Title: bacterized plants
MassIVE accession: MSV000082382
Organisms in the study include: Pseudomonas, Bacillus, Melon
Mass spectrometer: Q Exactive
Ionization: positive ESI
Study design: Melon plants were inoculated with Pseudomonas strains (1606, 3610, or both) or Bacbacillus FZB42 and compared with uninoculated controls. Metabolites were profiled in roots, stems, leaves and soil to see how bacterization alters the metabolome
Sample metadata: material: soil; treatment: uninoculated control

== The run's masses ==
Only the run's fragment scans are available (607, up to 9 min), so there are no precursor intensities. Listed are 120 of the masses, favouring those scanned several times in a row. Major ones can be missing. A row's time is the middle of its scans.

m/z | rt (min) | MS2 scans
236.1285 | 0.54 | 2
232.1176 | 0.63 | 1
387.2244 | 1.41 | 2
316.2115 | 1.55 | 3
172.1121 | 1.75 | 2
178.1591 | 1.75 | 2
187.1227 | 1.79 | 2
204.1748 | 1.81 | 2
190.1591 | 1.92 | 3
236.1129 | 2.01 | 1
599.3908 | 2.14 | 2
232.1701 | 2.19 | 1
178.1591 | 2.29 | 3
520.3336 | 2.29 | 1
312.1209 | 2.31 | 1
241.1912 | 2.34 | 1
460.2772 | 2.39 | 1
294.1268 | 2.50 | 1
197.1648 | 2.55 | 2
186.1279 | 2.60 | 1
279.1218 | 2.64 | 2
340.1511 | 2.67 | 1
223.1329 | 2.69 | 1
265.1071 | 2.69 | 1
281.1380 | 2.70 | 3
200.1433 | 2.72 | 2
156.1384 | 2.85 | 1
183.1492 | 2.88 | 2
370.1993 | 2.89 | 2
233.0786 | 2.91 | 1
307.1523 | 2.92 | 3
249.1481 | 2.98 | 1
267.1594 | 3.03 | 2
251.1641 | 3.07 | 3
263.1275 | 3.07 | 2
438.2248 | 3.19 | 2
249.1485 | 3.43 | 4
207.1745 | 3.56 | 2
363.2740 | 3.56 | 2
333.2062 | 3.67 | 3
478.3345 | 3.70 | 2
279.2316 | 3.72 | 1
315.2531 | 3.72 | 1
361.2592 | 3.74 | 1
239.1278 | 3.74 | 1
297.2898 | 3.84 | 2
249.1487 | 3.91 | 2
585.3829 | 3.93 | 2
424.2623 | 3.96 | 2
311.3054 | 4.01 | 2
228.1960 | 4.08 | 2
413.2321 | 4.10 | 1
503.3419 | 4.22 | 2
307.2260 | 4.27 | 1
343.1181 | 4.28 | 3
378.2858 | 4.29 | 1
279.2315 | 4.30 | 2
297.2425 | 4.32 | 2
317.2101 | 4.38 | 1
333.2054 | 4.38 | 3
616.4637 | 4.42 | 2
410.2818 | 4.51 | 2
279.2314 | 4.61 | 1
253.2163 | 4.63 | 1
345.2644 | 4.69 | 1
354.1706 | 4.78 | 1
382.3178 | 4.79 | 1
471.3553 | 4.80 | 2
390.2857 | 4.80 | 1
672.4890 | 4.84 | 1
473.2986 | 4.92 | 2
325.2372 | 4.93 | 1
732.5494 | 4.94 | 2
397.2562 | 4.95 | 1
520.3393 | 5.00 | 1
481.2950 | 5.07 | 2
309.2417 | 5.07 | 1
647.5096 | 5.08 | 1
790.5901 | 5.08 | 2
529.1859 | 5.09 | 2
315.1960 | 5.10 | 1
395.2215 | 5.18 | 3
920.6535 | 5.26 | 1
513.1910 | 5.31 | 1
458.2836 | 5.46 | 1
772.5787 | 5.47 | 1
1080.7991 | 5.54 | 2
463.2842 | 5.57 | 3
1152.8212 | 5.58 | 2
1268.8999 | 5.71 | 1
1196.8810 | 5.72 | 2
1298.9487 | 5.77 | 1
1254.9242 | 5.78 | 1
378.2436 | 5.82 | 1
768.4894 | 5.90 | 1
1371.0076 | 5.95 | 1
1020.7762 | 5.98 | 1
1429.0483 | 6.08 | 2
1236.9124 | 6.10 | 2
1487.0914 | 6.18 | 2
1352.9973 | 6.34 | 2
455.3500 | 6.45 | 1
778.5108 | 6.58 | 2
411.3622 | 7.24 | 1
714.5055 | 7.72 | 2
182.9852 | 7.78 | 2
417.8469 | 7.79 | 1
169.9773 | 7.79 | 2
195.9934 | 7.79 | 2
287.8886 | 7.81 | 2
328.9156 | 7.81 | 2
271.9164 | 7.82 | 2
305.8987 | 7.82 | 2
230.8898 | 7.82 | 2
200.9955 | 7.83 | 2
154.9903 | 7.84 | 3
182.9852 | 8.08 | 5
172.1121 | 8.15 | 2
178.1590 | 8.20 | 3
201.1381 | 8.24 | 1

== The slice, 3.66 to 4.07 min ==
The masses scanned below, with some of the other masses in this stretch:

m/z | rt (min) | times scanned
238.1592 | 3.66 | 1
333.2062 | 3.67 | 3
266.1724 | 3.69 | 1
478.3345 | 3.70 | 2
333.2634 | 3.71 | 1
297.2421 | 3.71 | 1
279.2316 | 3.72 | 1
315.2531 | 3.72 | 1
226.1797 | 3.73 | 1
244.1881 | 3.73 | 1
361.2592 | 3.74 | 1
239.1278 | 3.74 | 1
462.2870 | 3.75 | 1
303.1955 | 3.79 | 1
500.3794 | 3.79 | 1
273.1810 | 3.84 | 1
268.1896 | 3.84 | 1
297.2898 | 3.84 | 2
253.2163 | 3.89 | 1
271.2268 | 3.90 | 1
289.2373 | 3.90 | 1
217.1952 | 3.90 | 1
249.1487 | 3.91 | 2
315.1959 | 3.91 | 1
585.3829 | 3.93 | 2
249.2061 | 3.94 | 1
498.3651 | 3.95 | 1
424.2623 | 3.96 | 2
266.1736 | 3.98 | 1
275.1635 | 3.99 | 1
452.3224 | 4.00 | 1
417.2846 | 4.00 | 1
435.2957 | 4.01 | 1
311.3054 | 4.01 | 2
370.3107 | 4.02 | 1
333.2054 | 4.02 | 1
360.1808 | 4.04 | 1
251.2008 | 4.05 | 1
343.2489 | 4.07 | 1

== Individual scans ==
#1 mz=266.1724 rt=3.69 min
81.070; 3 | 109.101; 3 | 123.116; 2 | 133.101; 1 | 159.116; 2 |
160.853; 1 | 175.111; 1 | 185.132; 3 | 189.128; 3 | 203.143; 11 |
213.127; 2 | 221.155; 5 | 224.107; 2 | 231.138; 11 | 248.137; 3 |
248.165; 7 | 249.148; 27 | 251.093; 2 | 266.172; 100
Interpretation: Tentative composition C13H25NNaO3+. Another ion of the same compound would help confirm this.

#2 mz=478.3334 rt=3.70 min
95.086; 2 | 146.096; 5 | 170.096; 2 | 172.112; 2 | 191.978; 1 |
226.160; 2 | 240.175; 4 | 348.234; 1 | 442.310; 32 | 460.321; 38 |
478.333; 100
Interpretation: Level 4: C31H44NO3+.
Peaks:
- 95.086 C7H11+
- 146.096 C10H12N+
- 170.096 C12H12N+
- 172.112 C12H14N+
- 226.160 C16H20N+
- 240.175 C17H22N+
- 442.310 C31H40NO+ (2 H2O lost)
- 460.321 C31H42NO2+ (H2O lost)
- 478.333 C31H44NO3+ precursor

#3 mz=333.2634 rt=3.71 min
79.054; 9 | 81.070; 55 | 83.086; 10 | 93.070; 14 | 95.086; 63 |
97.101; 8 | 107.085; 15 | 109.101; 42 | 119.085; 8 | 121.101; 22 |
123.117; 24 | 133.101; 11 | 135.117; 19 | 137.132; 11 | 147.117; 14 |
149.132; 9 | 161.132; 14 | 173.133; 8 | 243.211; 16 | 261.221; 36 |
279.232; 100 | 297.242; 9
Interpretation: C18H37O5+; most likely C18H36O5 as [M+H]+. No structure assigned. (p = 1.00). Class: Fatty Acyls.
Peaks:
- 79.054 C6H7+
- 81.070 C6H9+
- 83.086 C6H11+
- 93.070 C7H9+
- 95.086 C7H11+
- 97.101 C7H13+
- 107.085 C8H11+
- 109.101 C8H13+
- 119.085 C9H11+
- 121.101 C9H13+
- 123.117 C9H15+
- 133.101 C10H13+
- 135.117 C10H15+
- 137.132 C10H17+
- 147.117 C11H15+
- 149.132 C11H17+
- 161.132 C12H17+
- 173.133 C13H17+
- 243.211 C18H27+
- 261.221 C18H29O+
- 279.232 C18H31O2+ (3 H2O lost)
- 297.242 C18H33O3+ (2 H2O lost)

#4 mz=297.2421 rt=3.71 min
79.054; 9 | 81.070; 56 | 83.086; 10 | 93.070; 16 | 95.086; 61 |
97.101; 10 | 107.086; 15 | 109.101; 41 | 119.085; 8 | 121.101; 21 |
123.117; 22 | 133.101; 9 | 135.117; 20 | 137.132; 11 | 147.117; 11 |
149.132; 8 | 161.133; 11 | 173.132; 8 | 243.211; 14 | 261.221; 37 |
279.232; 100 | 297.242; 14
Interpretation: Comes out with scan 3, and together they fit one molecule, C18H36O5, as [M+H]+ there and [M+H-2H2O]+ here. So this ion is probably C18H33O3+.
Peaks:
- 79.054 C6H7+
- 81.070 C6H9+
- 83.086 C6H11+
- 93.070 C7H9+
- 95.086 C7H11+
- 97.101 C7H13+
- 107.086 C8H11+
- 109.101 C8H13+
- 119.085 C9H11+
- 121.101 C9H13+
- 123.117 C9H15+
- 133.101 C10H13+
- 135.117 C10H15+
- 137.132 C10H17+
- 147.117 C11H15+
- 149.132 C11H17+
- 161.133 C12H17+
- 243.211 C18H27+ (3 H2O lost)
- 261.221 C18H29O+ (2 H2O lost)
- 279.232 C18H31O2+ (H2O lost)
- 297.242 C18H33O3+ precursor

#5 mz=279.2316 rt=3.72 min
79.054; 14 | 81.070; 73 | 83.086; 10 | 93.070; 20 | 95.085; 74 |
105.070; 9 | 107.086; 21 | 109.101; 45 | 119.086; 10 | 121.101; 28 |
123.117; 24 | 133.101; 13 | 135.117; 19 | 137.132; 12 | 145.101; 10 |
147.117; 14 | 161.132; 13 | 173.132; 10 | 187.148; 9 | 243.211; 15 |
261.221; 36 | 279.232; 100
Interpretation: Ion formula C18H31O2+; adduct and structure open. (p = 1.00). Class: Fatty Acyls. Possibly formed in the source.
Peaks:
- 79.054 C6H7+
- 81.070 C6H9+
- 83.086 C6H11+
- 93.070 C7H9+
- 95.085 C7H11+
- 105.070 C8H9+
- 107.086 C8H11+
- 109.101 C8H13+
- 119.086 C9H11+
- 121.101 C9H13+
- 123.117 C9H15+
- 133.101 C10H13+
- 135.117 C10H15+
- 137.132 C10H17+
- 145.101 C11H13+
- 147.117 C11H15+
- 161.132 C12H17+
- 243.211 C18H27+ (2 H2O lost)
- 261.221 C18H29O+ (H2O lost)
- 279.232 C18H31O2+ precursor

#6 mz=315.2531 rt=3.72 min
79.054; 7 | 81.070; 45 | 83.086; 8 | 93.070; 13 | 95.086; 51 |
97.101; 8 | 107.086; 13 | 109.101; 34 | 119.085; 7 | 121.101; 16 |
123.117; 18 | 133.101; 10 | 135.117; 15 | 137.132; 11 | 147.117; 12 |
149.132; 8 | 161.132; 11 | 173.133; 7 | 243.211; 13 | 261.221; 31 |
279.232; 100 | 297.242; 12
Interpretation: Comes out with scan 3, and the two masses fit one molecule, C18H36O5, as [M+H]+ there and [M+H-H2O]+ here. That would make the ion C18H35O4+.
Peaks:
- 79.054 C6H7+
- 81.070 C6H9+
- 83.086 C6H11+
- 93.070 C7H9+
- 95.086 C7H11+
- 97.101 C7H13+
- 107.086 C8H11+
- 109.101 C8H13+
- 119.085 C9H11+
- 121.101 C9H13+
- 123.117 C9H15+
- 133.101 C10H13+
- 135.117 C10H15+
- 137.132 C10H17+
- 147.117 C11H15+
- 149.132 C11H17+
- 161.132 C12H17+
- 173.133 C13H17+
- 243.211 C18H27+
- 261.221 C18H29O+ (3 H2O lost)
- 279.232 C18H31O2+ (2 H2O lost)
- 297.242 C18H33O3+ (H2O lost)
Candidates for C18H34O4 [M+H]+, with the chance of each:
- 18-hydroxy-(9,10)-epoxy-octadecanoate, O=C(O)CCCCCCCC1OC1CCCCCCCCO: 0.10
- something else: 0.90

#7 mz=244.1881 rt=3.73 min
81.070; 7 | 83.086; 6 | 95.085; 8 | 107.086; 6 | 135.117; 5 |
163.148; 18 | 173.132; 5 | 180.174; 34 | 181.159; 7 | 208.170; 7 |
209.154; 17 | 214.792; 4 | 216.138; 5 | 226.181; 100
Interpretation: No formula scored well. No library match.

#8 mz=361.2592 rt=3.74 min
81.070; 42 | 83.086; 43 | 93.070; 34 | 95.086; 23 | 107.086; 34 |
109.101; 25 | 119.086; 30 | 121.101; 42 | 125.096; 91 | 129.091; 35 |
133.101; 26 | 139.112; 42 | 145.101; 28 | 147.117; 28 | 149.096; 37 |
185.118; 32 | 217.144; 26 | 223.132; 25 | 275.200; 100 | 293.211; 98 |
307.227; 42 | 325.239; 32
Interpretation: C19H37O6+; most likely C19H36O6 as [M+H]+. No structure assigned. (p = 0.98). Class: Fatty Acyls.
Peaks:
- 81.070 C6H9+
- 83.086 C6H11+
- 93.070 C7H9+
- 95.086 C7H11+
- 107.086 C8H11+
- 109.101 C8H13+
- 119.086 C9H11+
- 121.101 C9H13+
- 125.096 C8H13O+
- 129.091 C7H13O2+
- 133.101 C10H13+
- 139.112 C9H15O+
- 145.101 C11H13+
- 147.117 C11H15+
- 149.096 C10H13O+
- 185.118 C10H17O3+
- 217.144 C11H21O4+
- 275.200 C18H27O2+
- 293.211 C18H29O3+
- 307.227 C19H31O3+ (3 H2O lost)
- 325.239 C19H33O4+ (2 H2O lost)

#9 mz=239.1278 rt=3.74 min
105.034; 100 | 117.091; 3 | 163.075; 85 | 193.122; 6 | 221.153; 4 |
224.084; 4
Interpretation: C13H19O4+; most likely C13H18O4 as [M+H]+. No structure assigned. (p = 0.97). Class: Benzene and substituted derivatives.
Peaks:
- 105.034 C7H5O+
- 163.075 C10H11O2+ (C3H8O2 lost)
- 193.122 C12H17O2+ (CH2O2 lost)

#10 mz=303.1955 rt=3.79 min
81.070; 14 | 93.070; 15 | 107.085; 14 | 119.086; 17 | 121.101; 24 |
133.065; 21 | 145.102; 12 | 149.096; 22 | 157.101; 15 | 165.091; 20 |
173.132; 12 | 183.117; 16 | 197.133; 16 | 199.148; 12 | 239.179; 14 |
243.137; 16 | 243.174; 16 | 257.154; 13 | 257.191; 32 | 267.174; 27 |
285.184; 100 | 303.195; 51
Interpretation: Ion formula C19H27O3+; adduct and structure open. (p = 1.00).
Peaks:
- 81.070 C6H9+
- 93.070 C7H9+
- 107.085 C8H11+
- 119.086 C9H11+
- 121.101 C9H13+
- 133.065 C9H9O+
- 145.102 C11H13+
- 149.096 C10H13O+
- 157.101 C12H13+
- 165.091 C10H13O2+
- 173.132 C13H17+
- 183.117 C14H15+
- 197.133 C15H17+
- 199.148 C15H19+
- 239.179 C18H23+ (CH2O2 + H2O lost)
- 243.137 C16H19O2+ (C3H8O lost)
- 243.174 C17H23O+ (C2H4O2 lost)
- 257.154 C17H21O2+ (C2H6O lost)
- 257.191 C18H25O+ (CH2O2 lost)
- 267.174 C19H23O+ (2 H2O lost)
- 285.184 C19H25O2+ (H2O lost)
- 303.195 C19H27O3+ precursor

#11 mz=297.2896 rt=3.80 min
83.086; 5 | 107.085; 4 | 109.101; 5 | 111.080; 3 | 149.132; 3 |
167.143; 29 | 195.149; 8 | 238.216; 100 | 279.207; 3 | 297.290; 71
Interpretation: Ion formula C18H37N2O+; adduct and structure open. (p = 1.00).
Peaks:
- 83.086 C6H11+
- 107.085 C8H11+
- 109.101 C8H13+
- 167.143 C11H19O+
- 238.216 C15H28NO+ (C3H9N lost)
- 297.290 C18H37N2O+ precursor

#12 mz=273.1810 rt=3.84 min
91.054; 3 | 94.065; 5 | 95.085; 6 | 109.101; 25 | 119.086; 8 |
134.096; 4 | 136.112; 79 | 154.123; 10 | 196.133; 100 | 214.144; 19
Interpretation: C13H25N2O4+; most likely C13H21NO4 as [M+NH4]+. No structure assigned. (p = 0.97).
Peaks:
- 94.065 C6H8N+
- 95.085 C7H11+
- 109.101 C8H13+
- 119.086 C9H11+
- 134.096 C9H12N+
- 136.112 C9H14N+
- 154.123 C9H16NO+
- 196.133 C11H18NO2+ (C2H7NO2 lost)
- 214.144 C11H20NO3+ (C2H5NO lost)

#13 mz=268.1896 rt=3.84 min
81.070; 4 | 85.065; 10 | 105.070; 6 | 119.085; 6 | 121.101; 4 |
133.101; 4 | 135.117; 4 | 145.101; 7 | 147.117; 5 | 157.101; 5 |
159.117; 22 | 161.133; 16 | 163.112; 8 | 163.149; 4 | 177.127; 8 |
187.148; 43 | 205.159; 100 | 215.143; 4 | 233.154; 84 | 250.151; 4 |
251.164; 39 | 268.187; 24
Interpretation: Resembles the [M+NH4]+ spectrum of Ambrosic acid (C=C(C(=O)O)C1CC2(C)C(=O)CCC23OC1CC3C, m/z 282.1700); the precursor differs by +H2 -O. That gives C15H22O3 ([M+NH4]+). The formula is firmer than the structure.
Peaks:
- 81.070 C6H9+
- 85.065 C5H9O+
- 105.070 C8H9+
- 119.085 C9H11+
- 133.101 C10H13+
- 135.117 C10H15+
- 145.101 C11H13+
- 147.117 C11H15+
- 157.101 C12H13+
- 159.117 C12H15+
- 161.133 C12H17+
- 163.112 C11H15O+
- 163.149 C12H19+
- 177.127 C12H17O+ (C3H9NO2 lost)
- 187.148 C14H19+
- 205.159 C14H21O+ (CH5NO2 lost)
- 215.143 C15H19O+ (2 H2O + NH3 lost)
- 233.154 C15H21O2+ (H2O + NH3 lost)
- 251.164 C15H23O3+ (NH3 lost)

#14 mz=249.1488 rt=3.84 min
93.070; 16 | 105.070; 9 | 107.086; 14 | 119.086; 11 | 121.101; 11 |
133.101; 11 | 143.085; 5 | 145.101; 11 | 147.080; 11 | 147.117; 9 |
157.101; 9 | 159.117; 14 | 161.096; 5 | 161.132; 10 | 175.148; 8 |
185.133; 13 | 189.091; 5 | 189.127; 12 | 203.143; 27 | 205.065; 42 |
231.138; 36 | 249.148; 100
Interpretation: C15H21O3+; most likely C15H20O3 as [M+H]+. No structure assigned. (p = 0.77). Class: Prenol lipids.
Peaks:
- 93.070 C7H9+
- 105.070 C8H9+
- 107.086 C8H11+
- 119.086 C9H11+
- 121.101 C9H13+
- 133.101 C10H13+
- 143.085 C11H11+
- 145.101 C11H13+
- 147.080 C10H11O+
- 147.117 C11H15+
- 157.101 C12H13+ (C3H8O3 lost)
- 159.117 C12H15+ (C3H6O3 lost)
- 161.096 C11H13O+ (C4H8O2 lost)
- 161.132 C12H17+ (C3H4O3 lost)
- 175.148 C13H19+ (C2H2O3 lost)
- 185.133 C14H17+ (CH2O2 + H2O lost)
- 189.091 C12H13O2+ (C3H8O lost)
- 189.127 C13H17O+ (C2H4O2 lost)
- 203.143 C14H19O+ (CH2O2 lost)
- 231.138 C15H19O2+ (H2O lost)
- 249.148 C15H21O3+ precursor

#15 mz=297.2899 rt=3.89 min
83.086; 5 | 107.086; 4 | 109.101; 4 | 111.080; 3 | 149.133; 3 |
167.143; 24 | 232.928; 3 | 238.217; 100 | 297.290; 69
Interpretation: Ion formula C18H37N2O+; adduct and structure open. (p = 1.00).
Peaks:
- 83.086 C6H11+
- 109.101 C8H13+
- 167.143 C11H19O+
- 238.217 C15H28NO+ (C3H9N lost)
- 297.290 C18H37N2O+ precursor

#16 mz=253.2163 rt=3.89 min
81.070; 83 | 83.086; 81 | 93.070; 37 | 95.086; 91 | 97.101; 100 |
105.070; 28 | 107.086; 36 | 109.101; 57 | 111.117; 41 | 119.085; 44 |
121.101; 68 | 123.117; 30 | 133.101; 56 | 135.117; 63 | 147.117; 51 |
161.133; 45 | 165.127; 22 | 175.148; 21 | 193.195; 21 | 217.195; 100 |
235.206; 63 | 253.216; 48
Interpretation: Ion formula C16H29O2+; adduct and structure open. (p = 1.00). Class: Fatty Acyls.
Peaks:
- 81.070 C6H9+
- 83.086 C6H11+
- 93.070 C7H9+
- 95.086 C7H11+
- 97.101 C7H13+
- 105.070 C8H9+
- 107.086 C8H11+
- 109.101 C8H13+
- 111.117 C8H15+
- 119.085 C9H11+
- 121.101 C9H13+
- 123.117 C9H15+
- 133.101 C10H13+
- 135.117 C10H15+
- 165.127 C11H17O+ (C5H12O lost)
- 175.148 C13H19+
- 193.195 C14H25+ (C2H4O2 lost)
- 217.195 C16H25+ (2 H2O lost)
- 235.206 C16H27O+ (H2O lost)
- 253.216 C16H29O2+ precursor

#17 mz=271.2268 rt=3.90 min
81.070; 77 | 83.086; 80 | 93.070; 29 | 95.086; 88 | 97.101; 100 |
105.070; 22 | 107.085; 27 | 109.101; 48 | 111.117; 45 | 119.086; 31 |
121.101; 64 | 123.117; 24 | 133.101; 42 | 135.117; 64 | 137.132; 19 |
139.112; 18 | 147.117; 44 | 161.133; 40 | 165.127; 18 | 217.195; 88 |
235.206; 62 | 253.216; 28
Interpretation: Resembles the [M+H]+ spectrum of 12-Hydroxy lauric acid (O=C(O)CCCCCCCCCCCO, m/z 217.1798); the precursor differs by +C4H6. That gives C16H30O3 ([M+H]+). Treat the relationship as a lead only.
Peaks:
- 81.070 C6H9+
- 83.086 C6H11+
- 93.070 C7H9+
- 95.086 C7H11+
- 97.101 C7H13+
- 107.085 C8H11+
- 109.101 C8H13+
- 111.117 C8H15+
- 121.101 C9H13+
- 123.117 C9H15+
- 133.101 C10H13+
- 135.117 C10H15+
- 137.132 C10H17+
- 139.112 C9H15O+
- 147.117 C11H15+
- 217.195 C16H25+ (3 H2O lost)
- 235.206 C16H27O+ (2 H2O lost)
- 253.216 C16H29O2+ (H2O lost)

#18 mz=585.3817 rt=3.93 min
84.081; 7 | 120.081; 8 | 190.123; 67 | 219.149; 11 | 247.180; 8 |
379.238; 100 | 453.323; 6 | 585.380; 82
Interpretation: By mass alone: 120.081 C8H10N+, 84.081 C5H10N+. No formula scored well. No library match.

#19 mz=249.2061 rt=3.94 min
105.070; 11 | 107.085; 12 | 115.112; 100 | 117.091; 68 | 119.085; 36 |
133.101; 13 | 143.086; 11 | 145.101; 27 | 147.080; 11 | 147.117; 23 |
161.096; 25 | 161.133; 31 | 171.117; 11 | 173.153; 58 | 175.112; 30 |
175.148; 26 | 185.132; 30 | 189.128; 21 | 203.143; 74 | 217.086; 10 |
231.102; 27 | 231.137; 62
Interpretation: C13H29O4+; most likely C13H28O4 as [M+H]+. No structure assigned. (p = 0.96). Class: Organooxygen compounds.
Peaks:
- 105.070 C8H9+
- 107.085 C8H11+
- 115.112 C7H15O+
- 117.091 C6H13O2+
- 119.085 C9H11+
- 133.101 C10H13+
- 147.117 C11H15+
- 161.133 C12H17+
- 173.153 C10H21O2+ (C3H8O2 lost)

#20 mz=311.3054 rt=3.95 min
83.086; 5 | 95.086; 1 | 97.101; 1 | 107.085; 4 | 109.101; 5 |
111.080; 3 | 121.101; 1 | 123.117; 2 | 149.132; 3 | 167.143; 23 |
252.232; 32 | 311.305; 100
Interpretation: Ion formula C19H39N2O+; adduct and structure open. (p = 0.95).
Peaks:
- 83.086 C6H11+
- 95.086 C7H11+
- 107.085 C8H11+
- 109.101 C8H13+
- 111.080 C7H11O+
- 123.117 C9H15+
- 149.132 C11H17+
- 167.143 C11H19O+
- 252.232 C16H30NO+ (C3H9N lost)
- 311.305 C19H39N2O+ precursor

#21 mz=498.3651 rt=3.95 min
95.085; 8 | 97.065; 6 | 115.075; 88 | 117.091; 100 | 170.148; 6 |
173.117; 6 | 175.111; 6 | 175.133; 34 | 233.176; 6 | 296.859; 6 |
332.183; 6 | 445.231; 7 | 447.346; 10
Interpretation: C24H52NO9+; most likely C24H48O9 as [M+NH4]+. No structure assigned. (p = 0.90).
Peaks:
- 95.085 C7H11+
- 97.065 C6H9O+
- 115.075 C6H11O2+
- 117.091 C6H13O2+
- 173.117 C9H17O3+
- 175.111 C12H15O+
- 175.133 C9H19O3+
- 233.176 C12H25O4+

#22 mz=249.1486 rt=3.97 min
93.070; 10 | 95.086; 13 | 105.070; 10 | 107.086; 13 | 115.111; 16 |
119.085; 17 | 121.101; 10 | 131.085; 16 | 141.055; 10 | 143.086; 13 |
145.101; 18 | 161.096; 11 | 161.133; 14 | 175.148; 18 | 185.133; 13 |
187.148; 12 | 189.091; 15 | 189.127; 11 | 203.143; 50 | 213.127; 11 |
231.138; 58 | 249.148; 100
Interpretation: Ion formula C15H21O3+; adduct and structure open. (p = 0.92).
Peaks:
- 93.070 C7H9+
- 95.086 C7H11+
- 105.070 C8H9+
- 107.086 C8H11+
- 115.111 C7H15O+
- 119.085 C9H11+
- 121.101 C9H13+
- 131.085 C10H11+
- 141.055 C7H9O3+
- 143.086 C11H11+
- 145.101 C11H13+
- 161.096 C11H13O+ (C4H8O2 lost)
- 161.133 C12H17+ (C3H4O3 lost)
- 175.148 C13H19+ (C2H2O3 lost)
- 185.133 C14H17+ (CH2O2 + H2O lost)
- 187.148 C14H19+ (CH2O3 lost)
- 189.091 C12H13O2+ (C3H8O lost)
- 189.127 C13H17O+ (C2H4O2 lost)
- 203.143 C14H19O+ (CH2O2 lost)
- 213.127 C15H17O+ (2 H2O lost)
- 231.138 C15H19O2+ (H2O lost)
- 249.148 C15H21O3+ precursor

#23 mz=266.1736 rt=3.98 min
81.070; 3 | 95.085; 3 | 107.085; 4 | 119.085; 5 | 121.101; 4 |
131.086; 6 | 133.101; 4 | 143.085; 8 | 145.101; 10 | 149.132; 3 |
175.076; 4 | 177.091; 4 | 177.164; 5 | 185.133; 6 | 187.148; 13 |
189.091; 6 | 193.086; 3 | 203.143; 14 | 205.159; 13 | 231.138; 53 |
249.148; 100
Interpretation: Appears at about the same time as scan 14, and together they fit one molecule, C15H20O3, as [M+H]+ there and [M+NH4]+ here. That would make the ion C15H24NO3+.
Peaks:
- 119.085 C9H11+
- 131.086 C10H11+
- 143.085 C11H11+
- 145.101 C11H13+
- 177.091 C11H13O2+ (C4H11NO lost)
- 177.164 C13H21+ (C2H3NO3 lost)
- 185.133 C14H17+
- 187.148 C14H19+ (CH5NO3 lost)
- 189.091 C12H13O2+
- 203.143 C14H19O+ (CH5NO2 lost)
- 205.159 C14H21O+ (CH3NO2 lost)
- 231.138 C15H19O2+ (H2O + NH3 lost)
- 249.148 C15H21O3+ (NH3 lost)

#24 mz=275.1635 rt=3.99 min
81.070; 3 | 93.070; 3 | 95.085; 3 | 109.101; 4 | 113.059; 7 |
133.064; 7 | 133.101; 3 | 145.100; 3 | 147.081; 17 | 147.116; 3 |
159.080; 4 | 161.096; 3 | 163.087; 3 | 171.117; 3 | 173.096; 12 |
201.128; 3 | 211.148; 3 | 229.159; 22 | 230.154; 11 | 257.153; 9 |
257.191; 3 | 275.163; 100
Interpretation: Ion formula C17H23O3+; adduct and structure open. (p = 1.00).
Peaks:
- 81.070 C6H9+
- 93.070 C7H9+
- 95.085 C7H11+
- 109.101 C8H13+
- 113.059 C6H9O2+
- 133.064 C9H9O+
- 133.101 C10H13+
- 145.100 C11H13+
- 147.081 C10H11O+
- 147.116 C11H15+
- 159.080 C11H11O+
- 161.096 C11H13O+
- 171.117 C13H15+
- 173.096 C12H13O+
- 201.128 C14H17O+ (C3H6O2 lost)
- 211.148 C16H19+ (CH2O2 + H2O lost)
- 229.159 C16H21O+ (CH2O2 lost)
- 257.153 C17H21O2+ (H2O lost)
- 275.163 C17H23O3+ precursor

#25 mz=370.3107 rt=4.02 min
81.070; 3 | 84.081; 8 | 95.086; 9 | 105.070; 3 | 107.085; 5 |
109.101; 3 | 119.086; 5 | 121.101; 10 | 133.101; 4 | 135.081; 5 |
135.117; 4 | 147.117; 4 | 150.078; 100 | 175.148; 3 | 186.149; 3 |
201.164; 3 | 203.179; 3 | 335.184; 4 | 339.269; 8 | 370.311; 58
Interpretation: By mass alone: 121.101 C9H13+, 95.086 C7H11+, 84.081 C5H10N+. No formula scored well. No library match.

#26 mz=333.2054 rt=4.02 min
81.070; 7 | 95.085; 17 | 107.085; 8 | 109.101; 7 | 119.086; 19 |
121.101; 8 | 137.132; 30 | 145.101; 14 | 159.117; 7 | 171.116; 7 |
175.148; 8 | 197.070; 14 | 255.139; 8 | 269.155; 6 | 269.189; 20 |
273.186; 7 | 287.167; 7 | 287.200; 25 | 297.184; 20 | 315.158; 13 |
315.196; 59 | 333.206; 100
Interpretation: Ion formula C20H29O4+; adduct and structure open. (p = 0.99).
Peaks:
- 81.070 C6H9+
- 95.085 C7H11+
- 107.085 C8H11+
- 109.101 C8H13+
- 119.086 C9H11+
- 121.101 C9H13+
- 137.132 C10H17+
- 145.101 C11H13+
- 159.117 C12H15+
- 171.116 C13H15+
- 175.148 C13H19+
- 255.139 C17H19O2+
- 269.155 C18H21O2+
- 269.189 C19H25O+ (CH2O2 + H2O lost)
- 273.186 C18H25O2+ (C2H4O2 lost)
- 287.200 C19H27O2+ (CH2O2 lost)
- 297.184 C20H25O2+ (2 H2O lost)
- 315.196 C20H27O3+ (H2O lost)
- 333.206 C20H29O4+ precursor

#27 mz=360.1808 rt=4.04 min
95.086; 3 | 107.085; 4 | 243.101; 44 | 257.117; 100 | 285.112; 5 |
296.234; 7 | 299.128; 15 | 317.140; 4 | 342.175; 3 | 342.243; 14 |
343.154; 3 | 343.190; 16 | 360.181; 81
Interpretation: Tentative composition C20H26NO5+. (p = 0.87).
Peaks:
- 107.085 C8H11+
- 243.101 C15H15O3+
- 257.117 C16H17O3+
- 285.112 C17H17O4+ (C3H9NO lost)
- 299.128 C18H19O4+ (C2H7NO lost)
- 317.140 C18H21O5+ (C2H5N lost)
- 360.181 C20H26NO5+ precursor

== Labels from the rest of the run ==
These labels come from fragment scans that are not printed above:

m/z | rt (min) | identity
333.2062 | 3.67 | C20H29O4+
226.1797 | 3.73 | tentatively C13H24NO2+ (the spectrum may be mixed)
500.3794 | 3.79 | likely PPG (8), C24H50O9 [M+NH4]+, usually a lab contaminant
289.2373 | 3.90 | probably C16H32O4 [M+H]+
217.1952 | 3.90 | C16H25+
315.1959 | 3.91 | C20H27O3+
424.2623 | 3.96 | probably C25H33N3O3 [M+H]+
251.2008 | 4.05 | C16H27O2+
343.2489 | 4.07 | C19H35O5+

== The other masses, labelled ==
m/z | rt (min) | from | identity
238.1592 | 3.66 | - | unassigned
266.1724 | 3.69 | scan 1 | tentatively C13H25NNaO3+
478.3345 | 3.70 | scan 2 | C31H44NO3+
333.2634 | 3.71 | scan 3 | probably C18H36O5 [M+H]+
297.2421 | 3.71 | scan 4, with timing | probably [M+H-2H2O]+ of the molecule that gives 333.2634 (C18H36O5)
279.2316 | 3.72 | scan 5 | C18H31O2+
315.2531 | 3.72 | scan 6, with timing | probably [M+H-H2O]+ of the molecule that gives 333.2634 (C18H36O5)
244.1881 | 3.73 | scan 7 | unassigned
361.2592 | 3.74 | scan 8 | probably C19H36O6 [M+H]+
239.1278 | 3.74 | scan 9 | probably C13H18O4 [M+H]+
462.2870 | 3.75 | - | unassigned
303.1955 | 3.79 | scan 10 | C19H27O3+
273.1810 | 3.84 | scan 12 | probably C13H21NO4 [M+NH4]+
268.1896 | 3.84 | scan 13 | probably C15H22O3 [M+NH4]+
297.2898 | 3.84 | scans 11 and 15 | C18H37N2O+
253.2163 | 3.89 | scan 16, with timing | probably [M+H-2H2O]+ of the molecule that gives 289.2373 (C16H32O4)
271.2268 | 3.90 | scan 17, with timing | probably [M+H-H2O]+ of the molecule that gives 289.2373 (C16H32O4)
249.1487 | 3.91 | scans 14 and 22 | probably C15H20O3 [M+H]+
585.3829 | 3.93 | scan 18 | unassigned
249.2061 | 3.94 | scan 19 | probably C13H28O4 [M+H]+
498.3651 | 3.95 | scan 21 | probably C24H48O9 [M+NH4]+
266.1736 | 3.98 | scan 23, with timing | probably [M+NH4]+ of the molecule that gives 249.1487 (C15H20O3)
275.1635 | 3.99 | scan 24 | C17H23O3+
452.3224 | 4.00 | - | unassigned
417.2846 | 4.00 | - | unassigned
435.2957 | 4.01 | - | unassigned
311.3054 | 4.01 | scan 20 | C19H39N2O+
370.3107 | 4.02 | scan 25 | unassigned
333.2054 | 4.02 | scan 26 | C20H29O4+
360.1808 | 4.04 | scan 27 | tentatively C20H26NO5+

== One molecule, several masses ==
- At 3.71 min, 3 masses probably come from one molecule, C18H36O5: 333.2634 [M+H]+, 315.2531 [M+H-H2O]+ and 297.2421 [M+H-2H2O]+.
- At 3.90 min, 3 masses probably come from one molecule, C16H32O4: 289.2373 [M+H]+, 271.2268 [M+H-H2O]+ and 253.2163 [M+H-2H2O]+.
- At 3.91 min, 2 masses probably come from one molecule, C15H20O3: 249.1487 [M+H]+ and 266.1736 [M+NH4]+.